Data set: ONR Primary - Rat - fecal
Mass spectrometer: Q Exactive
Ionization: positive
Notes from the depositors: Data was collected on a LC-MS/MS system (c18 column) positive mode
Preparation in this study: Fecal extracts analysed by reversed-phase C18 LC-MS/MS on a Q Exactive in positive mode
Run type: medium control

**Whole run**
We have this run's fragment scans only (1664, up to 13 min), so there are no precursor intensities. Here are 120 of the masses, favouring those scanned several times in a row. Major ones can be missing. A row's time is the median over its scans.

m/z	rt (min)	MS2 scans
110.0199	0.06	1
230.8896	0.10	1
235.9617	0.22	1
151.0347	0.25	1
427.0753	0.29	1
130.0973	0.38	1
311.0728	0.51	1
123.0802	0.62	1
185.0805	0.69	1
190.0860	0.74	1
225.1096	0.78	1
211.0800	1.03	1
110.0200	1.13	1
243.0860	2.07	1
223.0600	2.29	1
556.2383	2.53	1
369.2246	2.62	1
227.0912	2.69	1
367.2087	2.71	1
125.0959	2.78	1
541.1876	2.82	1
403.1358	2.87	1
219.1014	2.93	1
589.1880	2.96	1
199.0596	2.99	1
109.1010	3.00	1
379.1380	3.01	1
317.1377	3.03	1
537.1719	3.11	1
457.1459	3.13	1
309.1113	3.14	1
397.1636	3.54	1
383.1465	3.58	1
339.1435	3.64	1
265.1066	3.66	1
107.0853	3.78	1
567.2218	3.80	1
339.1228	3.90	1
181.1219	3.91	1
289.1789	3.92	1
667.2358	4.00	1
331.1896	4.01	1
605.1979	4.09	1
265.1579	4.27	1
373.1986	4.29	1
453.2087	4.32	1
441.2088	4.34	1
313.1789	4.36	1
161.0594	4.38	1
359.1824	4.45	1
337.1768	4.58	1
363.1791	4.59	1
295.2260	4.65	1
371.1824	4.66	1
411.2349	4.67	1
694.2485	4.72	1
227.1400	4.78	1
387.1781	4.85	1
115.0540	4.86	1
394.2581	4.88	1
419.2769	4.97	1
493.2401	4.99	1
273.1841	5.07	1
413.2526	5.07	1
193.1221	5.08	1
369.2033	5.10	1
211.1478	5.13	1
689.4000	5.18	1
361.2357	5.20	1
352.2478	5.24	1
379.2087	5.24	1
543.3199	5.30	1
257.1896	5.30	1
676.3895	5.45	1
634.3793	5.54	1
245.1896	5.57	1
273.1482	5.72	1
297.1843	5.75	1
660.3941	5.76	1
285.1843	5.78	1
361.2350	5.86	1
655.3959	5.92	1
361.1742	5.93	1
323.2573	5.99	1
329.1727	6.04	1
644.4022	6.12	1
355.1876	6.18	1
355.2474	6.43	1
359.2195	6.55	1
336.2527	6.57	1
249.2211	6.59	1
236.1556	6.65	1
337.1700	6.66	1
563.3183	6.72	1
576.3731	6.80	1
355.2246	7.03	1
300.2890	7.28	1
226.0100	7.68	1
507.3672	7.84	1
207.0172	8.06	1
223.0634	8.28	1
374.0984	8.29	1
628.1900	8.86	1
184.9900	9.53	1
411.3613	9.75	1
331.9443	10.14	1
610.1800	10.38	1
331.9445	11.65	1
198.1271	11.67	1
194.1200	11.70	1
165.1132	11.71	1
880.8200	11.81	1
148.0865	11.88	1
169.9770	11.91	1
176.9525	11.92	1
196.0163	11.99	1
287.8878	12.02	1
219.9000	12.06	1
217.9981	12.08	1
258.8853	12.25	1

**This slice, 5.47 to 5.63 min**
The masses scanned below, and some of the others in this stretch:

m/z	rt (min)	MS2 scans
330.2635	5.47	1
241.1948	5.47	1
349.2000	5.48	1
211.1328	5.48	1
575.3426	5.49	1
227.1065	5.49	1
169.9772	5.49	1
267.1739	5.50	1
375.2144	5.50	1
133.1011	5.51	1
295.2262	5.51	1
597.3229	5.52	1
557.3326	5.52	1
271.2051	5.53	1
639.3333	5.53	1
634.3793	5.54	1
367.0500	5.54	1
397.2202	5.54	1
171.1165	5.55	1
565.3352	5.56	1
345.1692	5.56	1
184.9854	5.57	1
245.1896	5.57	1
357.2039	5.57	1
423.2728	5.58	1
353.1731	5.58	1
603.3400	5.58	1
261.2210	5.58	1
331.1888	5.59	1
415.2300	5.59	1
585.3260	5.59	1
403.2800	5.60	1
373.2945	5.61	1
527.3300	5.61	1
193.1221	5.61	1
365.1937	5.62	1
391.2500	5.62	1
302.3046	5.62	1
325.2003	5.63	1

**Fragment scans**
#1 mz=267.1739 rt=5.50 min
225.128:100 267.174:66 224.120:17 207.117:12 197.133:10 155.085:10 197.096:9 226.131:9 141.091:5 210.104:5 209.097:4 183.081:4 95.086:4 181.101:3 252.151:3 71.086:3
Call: The ion is C19H23O+.
Fragment ions: 267.174 = precursor; 225.128 = C16H17O+; 224.120 = C16H16O+•; 209.097 = C15H13O+; 207.117 = C16H15+; 197.133 = C15H17+; 197.096 = C14H13O+; 183.081 = C13H11O+; 155.085 = C12H11+

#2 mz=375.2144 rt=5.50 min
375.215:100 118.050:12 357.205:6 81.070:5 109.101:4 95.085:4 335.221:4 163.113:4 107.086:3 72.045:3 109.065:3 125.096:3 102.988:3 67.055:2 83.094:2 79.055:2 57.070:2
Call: Neutral losses: H2O to 357.205. Small ions: 125.096 C8H13O+, 118.050 C4H8NO3+, 109.101 C8H13+, 109.065 C7H9O+, 107.086 C8H11+, 95.085 C7H11+, 81.070 C6H9+, 79.055 C6H7+, 72.045 C3H6NO+, 57.070 C4H9+.

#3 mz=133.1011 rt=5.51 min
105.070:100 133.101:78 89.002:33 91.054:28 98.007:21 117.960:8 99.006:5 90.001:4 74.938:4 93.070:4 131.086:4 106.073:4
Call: The ion is C10H13+.
Fragment ions: 133.101 = precursor; 105.070 = C8H9+; 91.054 = C7H7+

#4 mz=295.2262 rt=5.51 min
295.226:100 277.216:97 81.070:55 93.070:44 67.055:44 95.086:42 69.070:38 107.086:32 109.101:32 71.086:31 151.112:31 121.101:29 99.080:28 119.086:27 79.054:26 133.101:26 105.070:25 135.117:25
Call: C18H31O3+; most likely C18H30O3 as [M+H]+. No structure assigned.
Fragment ions: 295.226 = precursor; 277.216 = C18H29O2+; 151.112 = C10H15O+; 135.117 = C10H15+; 133.101 = C10H13+; 121.101 = C9H13+; 119.086 = C9H11+; 109.101 = C8H13+; 107.086 = C8H11+; 105.070 = C8H9+; 99.080 = C6H11O+; 95.086 = C7H11+; 93.070 = C7H9+; 81.070 = C6H9+; 79.054 = C6H7+; 71.086 = C5H11+; 69.070 = C5H9+; 67.055 = C5H7+

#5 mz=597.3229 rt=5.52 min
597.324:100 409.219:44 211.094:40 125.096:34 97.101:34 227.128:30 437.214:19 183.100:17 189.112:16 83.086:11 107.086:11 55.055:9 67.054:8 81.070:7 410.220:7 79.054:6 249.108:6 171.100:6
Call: Best ion formula, uncertain: C29H50NaO11+.
Fragment ions: 597.324 = precursor; 437.214 = C21H34NaO8+; 409.219 = C20H34NaO7+; 227.128 = C12H19O4+; 211.094 = C9H16NaO4+; 189.112 = C9H17O4+; 183.100 = C8H16NaO3+; 125.096 = C8H13O+; 107.086 = C8H11+; 97.101 = C7H13+; 83.086 = C6H11+; 81.070 = C6H9+; 79.054 = C6H7+; 67.054 = C5H7+; 55.055 = C4H7+

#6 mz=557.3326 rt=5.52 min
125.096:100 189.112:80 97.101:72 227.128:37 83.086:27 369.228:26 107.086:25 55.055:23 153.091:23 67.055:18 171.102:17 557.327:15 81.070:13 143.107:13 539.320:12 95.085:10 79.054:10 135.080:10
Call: The ion is C29H49O10+.
Fragment ions: 557.327 = precursor; 539.320 = C29H47O9+; 369.228 = C20H33O6+; 227.128 = C12H19O4+; 189.112 = C9H17O4+; 171.102 = C9H15O3+; 153.091 = C9H13O2+; 143.107 = C8H15O2+; 135.080 = C9H11O+; 125.096 = C8H13O+; 107.086 = C8H11+; 97.101 = C7H13+; 95.085 = C7H11+; 83.086 = C6H11+; 81.070 = C6H9+; 79.054 = C6H7+; 67.055 = C5H7+; 55.055 = C4H7+

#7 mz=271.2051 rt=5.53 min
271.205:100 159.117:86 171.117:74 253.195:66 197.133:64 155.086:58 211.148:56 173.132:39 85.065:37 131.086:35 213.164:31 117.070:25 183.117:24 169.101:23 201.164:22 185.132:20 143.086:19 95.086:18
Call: The ion is C19H27O+.
Fragment ions: 271.205 = precursor; 253.195 = C19H25+; 213.164 = C16H21+; 211.148 = C16H19+; 201.164 = C15H21+; 197.133 = C15H17+; 185.132 = C14H17+; 183.117 = C14H15+; 173.132 = C13H17+; 171.117 = C13H15+; 169.101 = C13H13+; 159.117 = C12H15+; 155.086 = C12H11+; 143.086 = C11H11+; 131.086 = C10H11+; 117.070 = C9H9+; 95.086 = C7H11+; 85.065 = C5H9O+

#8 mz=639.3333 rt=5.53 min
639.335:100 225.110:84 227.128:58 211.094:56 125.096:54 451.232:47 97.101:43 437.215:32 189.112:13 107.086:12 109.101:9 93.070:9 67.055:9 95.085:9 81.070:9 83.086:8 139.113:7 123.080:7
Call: Best ion formula, uncertain: C31H52NaO12+.
Fragment ions: 639.335 = precursor; 437.215 = C21H34NaO8+; 227.128 = C12H19O4+; 225.110 = C10H18NaO4+; 211.094 = C9H16NaO4+; 189.112 = C9H17O4+; 139.113 = C9H15O+; 125.096 = C8H13O+; 123.080 = C8H11O+; 109.101 = C8H13+; 107.086 = C8H11+; 97.101 = C7H13+; 95.085 = C7H11+; 93.070 = C7H9+; 83.086 = C6H11+; 81.070 = C6H9+; 67.055 = C5H7+

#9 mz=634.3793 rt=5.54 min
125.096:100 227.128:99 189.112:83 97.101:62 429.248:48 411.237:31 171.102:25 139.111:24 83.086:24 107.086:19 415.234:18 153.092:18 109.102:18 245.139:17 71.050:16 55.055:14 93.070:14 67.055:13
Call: Best ion formula, uncertain: C31H56NO12+.
Fragment ions: 429.248 = C22H37O8+; 415.234 = C21H35O8+; 411.237 = C22H35O7+; 245.139 = C12H21O5+; 227.128 = C12H19O4+; 189.112 = C9H17O4+; 171.102 = C9H15O3+; 153.092 = C9H13O2+; 139.111 = C9H15O+; 125.096 = C8H13O+; 109.102 = C8H13+; 107.086 = C8H11+; 97.101 = C7H13+; 93.070 = C7H9+; 83.086 = C6H11+; 71.050 = C4H7O+; 67.055 = C5H7+; 55.055 = C4H7+

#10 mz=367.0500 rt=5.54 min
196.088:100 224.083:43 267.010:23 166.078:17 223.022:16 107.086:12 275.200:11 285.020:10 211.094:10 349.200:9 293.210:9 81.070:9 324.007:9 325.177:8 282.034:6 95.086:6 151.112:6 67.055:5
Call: Small ions: 151.112 C10H15O+, 107.086 C8H11+, 95.086 C7H11+, 81.070 C6H9+, 67.055 C5H7+.

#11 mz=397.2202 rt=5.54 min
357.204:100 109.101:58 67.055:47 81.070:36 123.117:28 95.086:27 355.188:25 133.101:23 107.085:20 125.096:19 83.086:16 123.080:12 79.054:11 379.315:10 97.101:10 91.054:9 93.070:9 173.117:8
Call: Small ions: 173.117 C9H17O3+, 133.101 C10H13+, 125.096 C8H13O+, 123.117 C9H15+, 123.080 C8H11O+, 109.101 C8H13+, 107.085 C8H11+, 97.101 C7H13+, 95.086 C7H11+, 93.070 C7H9+, 91.054 C7H7+, 83.086 C6H11+, 81.070 C6H9+, 79.054 C6H7+, 67.055 C5H7+.

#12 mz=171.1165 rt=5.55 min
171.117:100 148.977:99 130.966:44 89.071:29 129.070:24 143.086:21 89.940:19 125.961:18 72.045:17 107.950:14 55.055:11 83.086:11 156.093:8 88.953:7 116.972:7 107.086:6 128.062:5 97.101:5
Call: The ion is C13H15+. This ion alone may not settle the call. Some main peaks are unassigned, so the spectrum may be mixed.

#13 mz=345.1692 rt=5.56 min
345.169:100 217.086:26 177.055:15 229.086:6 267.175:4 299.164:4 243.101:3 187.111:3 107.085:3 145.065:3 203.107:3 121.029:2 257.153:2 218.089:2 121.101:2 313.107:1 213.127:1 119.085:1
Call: The ion is C20H25O5+. Likely class: Prenol lipids.
Fragment ions: 345.169 = precursor; 299.164 = C19H23O3+; 267.175 = C19H23O+; 257.153 = C17H21O2+; 243.101 = C15H15O3+; 229.086 = C14H13O3+; 217.086 = C13H13O3+; 213.127 = C15H17O+; 203.107 = C13H15O2+; 187.111 = C13H15O+; 177.055 = C10H9O3+; 145.065 = C10H9O+; 121.101 = C9H13+; 121.029 = C7H5O2+; 107.085 = C8H11+

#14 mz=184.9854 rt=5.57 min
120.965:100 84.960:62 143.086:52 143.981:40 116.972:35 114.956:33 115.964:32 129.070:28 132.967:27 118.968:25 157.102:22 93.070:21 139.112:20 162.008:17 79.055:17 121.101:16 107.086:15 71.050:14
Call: Reads as inorganic or metal-containing ion.

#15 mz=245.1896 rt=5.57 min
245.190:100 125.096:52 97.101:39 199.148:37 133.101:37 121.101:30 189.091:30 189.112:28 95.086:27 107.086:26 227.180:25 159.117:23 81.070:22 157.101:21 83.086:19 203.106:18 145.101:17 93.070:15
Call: The ion is C17H25O+.
Fragment ions: 245.190 = precursor; 227.180 = C17H23+; 199.148 = C15H19+; 159.117 = C12H15+; 157.101 = C12H13+; 145.101 = C11H13+; 133.101 = C10H13+; 125.096 = C8H13O+; 121.101 = C9H13+; 107.086 = C8H11+; 97.101 = C7H13+; 95.086 = C7H11+; 93.070 = C7H9+; 83.086 = C6H11+; 81.070 = C6H9+

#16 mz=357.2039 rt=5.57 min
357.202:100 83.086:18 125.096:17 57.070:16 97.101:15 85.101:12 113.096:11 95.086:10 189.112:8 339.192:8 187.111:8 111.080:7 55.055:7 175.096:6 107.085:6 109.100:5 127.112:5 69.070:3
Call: Best ion formula, uncertain: C20H30NaO4+. A better scan would help confirm this.
Fragment ions: 357.202 = precursor; 339.192 = C20H28NaO3+; 189.112 = C9H17O4+; 187.111 = C13H15O+; 175.096 = C8H15O4+; 127.112 = C8H15O+; 125.096 = C8H13O+; 113.096 = C7H13O+; 111.080 = C7H11O+; 109.100 = C8H13+; 107.085 = C8H11+; 97.101 = C7H13+; 95.086 = C7H11+; 85.101 = C6H13+; 83.086 = C6H11+; 69.070 = C5H9+; 57.070 = C4H9+; 55.055 = C4H7+

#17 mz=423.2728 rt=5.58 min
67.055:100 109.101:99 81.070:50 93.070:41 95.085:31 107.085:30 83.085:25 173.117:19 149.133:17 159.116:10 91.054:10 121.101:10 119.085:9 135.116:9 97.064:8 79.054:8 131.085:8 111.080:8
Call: The ion is C24H39O6+.
Fragment ions: 173.117 = C9H17O3+; 159.116 = C12H15+; 149.133 = C11H17+; 135.116 = C10H15+; 131.085 = C10H11+; 121.101 = C9H13+; 119.085 = C9H11+; 111.080 = C7H11O+; 109.101 = C8H13+; 107.085 = C8H11+; 97.064 = C6H9O+; 95.085 = C7H11+; 93.070 = C7H9+; 91.054 = C7H7+; 83.085 = C6H11+; 81.070 = C6H9+; 79.054 = C6H7+; 67.055 = C5H7+

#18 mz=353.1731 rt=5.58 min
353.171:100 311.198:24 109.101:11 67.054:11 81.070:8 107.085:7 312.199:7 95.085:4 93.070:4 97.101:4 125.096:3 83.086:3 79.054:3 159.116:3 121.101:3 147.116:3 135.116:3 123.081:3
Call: Small ions: 159.116 C12H15+, 125.096 C8H13O+, 123.081 C8H11O+, 121.101 C9H13+, 109.101 C8H13+, 107.085 C8H11+, 97.101 C7H13+, 95.085 C7H11+, 93.070 C7H9+, 83.086 C6H11+, 81.070 C6H9+, 79.054 C6H7+, 67.054 C5H7+.

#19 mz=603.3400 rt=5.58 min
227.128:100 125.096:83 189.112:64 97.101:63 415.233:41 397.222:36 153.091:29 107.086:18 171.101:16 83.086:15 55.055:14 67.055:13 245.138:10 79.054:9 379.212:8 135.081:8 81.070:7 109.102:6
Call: Small ions: 171.101 C9H15O3+, 153.091 C9H13O2+, 135.081 C9H11O+, 125.096 C8H13O+, 109.102 C8H13+, 107.086 C8H11+, 97.101 C7H13+, 83.086 C6H11+, 81.070 C6H9+, 79.054 C6H7+, 67.055 C5H7+, 55.055 C4H7+.

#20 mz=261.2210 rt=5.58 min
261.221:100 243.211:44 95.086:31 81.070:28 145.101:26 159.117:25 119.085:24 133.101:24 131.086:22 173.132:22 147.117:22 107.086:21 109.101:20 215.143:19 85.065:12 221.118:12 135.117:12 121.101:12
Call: The ion is C18H29O+.
Fragment ions: 261.221 = precursor; 243.211 = C18H27+; 173.132 = C13H17+; 159.117 = C12H15+; 147.117 = C11H15+; 145.101 = C11H13+; 135.117 = C10H15+; 133.101 = C10H13+; 131.086 = C10H11+; 121.101 = C9H13+; 119.085 = C9H11+; 109.101 = C8H13+; 107.086 = C8H11+; 95.086 = C7H11+; 85.065 = C5H9O+; 81.070 = C6H9+

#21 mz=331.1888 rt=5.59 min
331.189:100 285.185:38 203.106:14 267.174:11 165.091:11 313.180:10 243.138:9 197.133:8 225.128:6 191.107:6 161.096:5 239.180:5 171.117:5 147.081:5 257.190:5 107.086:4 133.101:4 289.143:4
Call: C20H27O4+; most likely C20H26O4 as [M+H]+. No structure assigned.
Possible structures for C20H26O4 [M+H]+ (probability): Carnosol, CC(C)c1cc2c(c(O)c1O)C13CCCC(C)(C)C1CC2OC3=O (0.46); CC(C)C1=CC(=O)C2=C(CCC3C(C)(C(=O)O)CCCC23C)C1=O (0.05); other (0.49)
Fragment ions: 331.189 = precursor; 313.180 = C20H25O3+; 289.143 = C17H21O4+; 285.185 = C19H25O2+; 267.174 = C19H23O+; 257.190 = C18H25O+; 243.138 = C16H19O2+; 239.180 = C18H23+; 225.128 = C16H17O+; 203.106 = C13H15O2+; 197.133 = C15H17+; 191.107 = C12H15O2+; 171.117 = C13H15+; 165.091 = C10H13O2+; 161.096 = C11H13O+; 147.081 = C10H11O+; 133.101 = C10H13+; 107.086 = C8H11+

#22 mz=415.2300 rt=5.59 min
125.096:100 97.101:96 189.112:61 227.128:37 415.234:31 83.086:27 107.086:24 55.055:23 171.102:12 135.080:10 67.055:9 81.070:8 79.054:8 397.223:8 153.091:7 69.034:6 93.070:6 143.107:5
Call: The ion is C21H35O8+.
Fragment ions: 415.234 = precursor; 397.223 = C21H33O7+; 227.128 = C12H19O4+; 189.112 = C9H17O4+; 171.102 = C9H15O3+; 153.091 = C9H13O2+; 143.107 = C8H15O2+; 135.080 = C9H11O+; 125.096 = C8H13O+; 107.086 = C8H11+; 97.101 = C7H13+; 93.070 = C7H9+; 83.086 = C6H11+; 81.070 = C6H9+; 79.054 = C6H7+; 69.034 = C4H5O+; 67.055 = C5H7+; 55.055 = C4H7+

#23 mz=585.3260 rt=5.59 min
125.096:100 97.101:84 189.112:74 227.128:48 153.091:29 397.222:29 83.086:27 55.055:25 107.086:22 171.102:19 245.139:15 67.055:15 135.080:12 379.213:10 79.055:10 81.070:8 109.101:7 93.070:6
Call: Best ion formula, uncertain: C30H49O11+.
Fragment ions: 397.222 = C21H33O7+; 245.139 = C12H21O5+; 227.128 = C12H19O4+; 189.112 = C9H17O4+; 171.102 = C9H15O3+; 153.091 = C9H13O2+; 135.080 = C9H11O+; 125.096 = C8H13O+; 109.101 = C8H13+; 107.086 = C8H11+; 97.101 = C7H13+; 93.070 = C7H9+; 83.086 = C6H11+; 81.070 = C6H9+; 79.055 = C6H7+; 67.055 = C5H7+; 55.055 = C4H7+

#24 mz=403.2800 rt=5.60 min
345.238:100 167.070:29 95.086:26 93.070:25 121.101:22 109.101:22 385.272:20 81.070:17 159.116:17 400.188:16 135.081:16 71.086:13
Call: Tentative formulas, best first: C20H39N2O6+ 0.54. If right, neutral C20H38N2O6, [M+H]+. Assuming C20H39N2O6+: assigned ions: 345.238 C17H33N2O5+, 167.070 C9H11O3+, 159.116 C12H15+, 135.081 C9H11O+, 121.101 C9H13+, 109.101 C8H13+, 95.086 C7H11+, 93.070 C7H9+, 81.070 C6H9+, 71.086 C5H11+.

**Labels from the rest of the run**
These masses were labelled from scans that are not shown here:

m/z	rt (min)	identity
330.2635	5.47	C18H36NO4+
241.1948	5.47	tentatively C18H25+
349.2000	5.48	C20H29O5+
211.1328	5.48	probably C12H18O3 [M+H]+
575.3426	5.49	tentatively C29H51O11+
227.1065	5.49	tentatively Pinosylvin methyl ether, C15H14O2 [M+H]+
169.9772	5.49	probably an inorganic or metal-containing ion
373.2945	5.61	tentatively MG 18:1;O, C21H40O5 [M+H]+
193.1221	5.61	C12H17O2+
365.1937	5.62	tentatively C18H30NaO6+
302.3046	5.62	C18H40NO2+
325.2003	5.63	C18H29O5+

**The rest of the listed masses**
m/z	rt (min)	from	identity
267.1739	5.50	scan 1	C19H23O+
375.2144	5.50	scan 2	unlabelled
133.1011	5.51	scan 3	C10H13+
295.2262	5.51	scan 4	probably C18H30O3 [M+H]+
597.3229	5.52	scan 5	tentatively C29H50NaO11+
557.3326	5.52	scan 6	C29H49O10+
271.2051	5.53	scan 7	C19H27O+
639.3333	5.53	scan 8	tentatively C31H52NaO12+
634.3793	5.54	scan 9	tentatively C31H56NO12+
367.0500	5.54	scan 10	unlabelled
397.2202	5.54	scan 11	unlabelled
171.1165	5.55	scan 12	probably C13H15+ (the spectrum may be mixed)
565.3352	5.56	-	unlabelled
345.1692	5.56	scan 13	C20H25O5+
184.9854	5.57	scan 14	probably an inorganic or metal-containing ion
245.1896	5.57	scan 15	C17H25O+
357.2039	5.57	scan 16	tentatively C20H30NaO4+
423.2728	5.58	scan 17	C24H39O6+
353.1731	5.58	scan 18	unlabelled
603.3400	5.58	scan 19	unlabelled
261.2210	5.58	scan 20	C18H29O+
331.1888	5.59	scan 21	probably C20H26O4 [M+H]+
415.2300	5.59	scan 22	C21H35O8+
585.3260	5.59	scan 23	tentatively C30H49O11+
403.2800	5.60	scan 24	unlabelled
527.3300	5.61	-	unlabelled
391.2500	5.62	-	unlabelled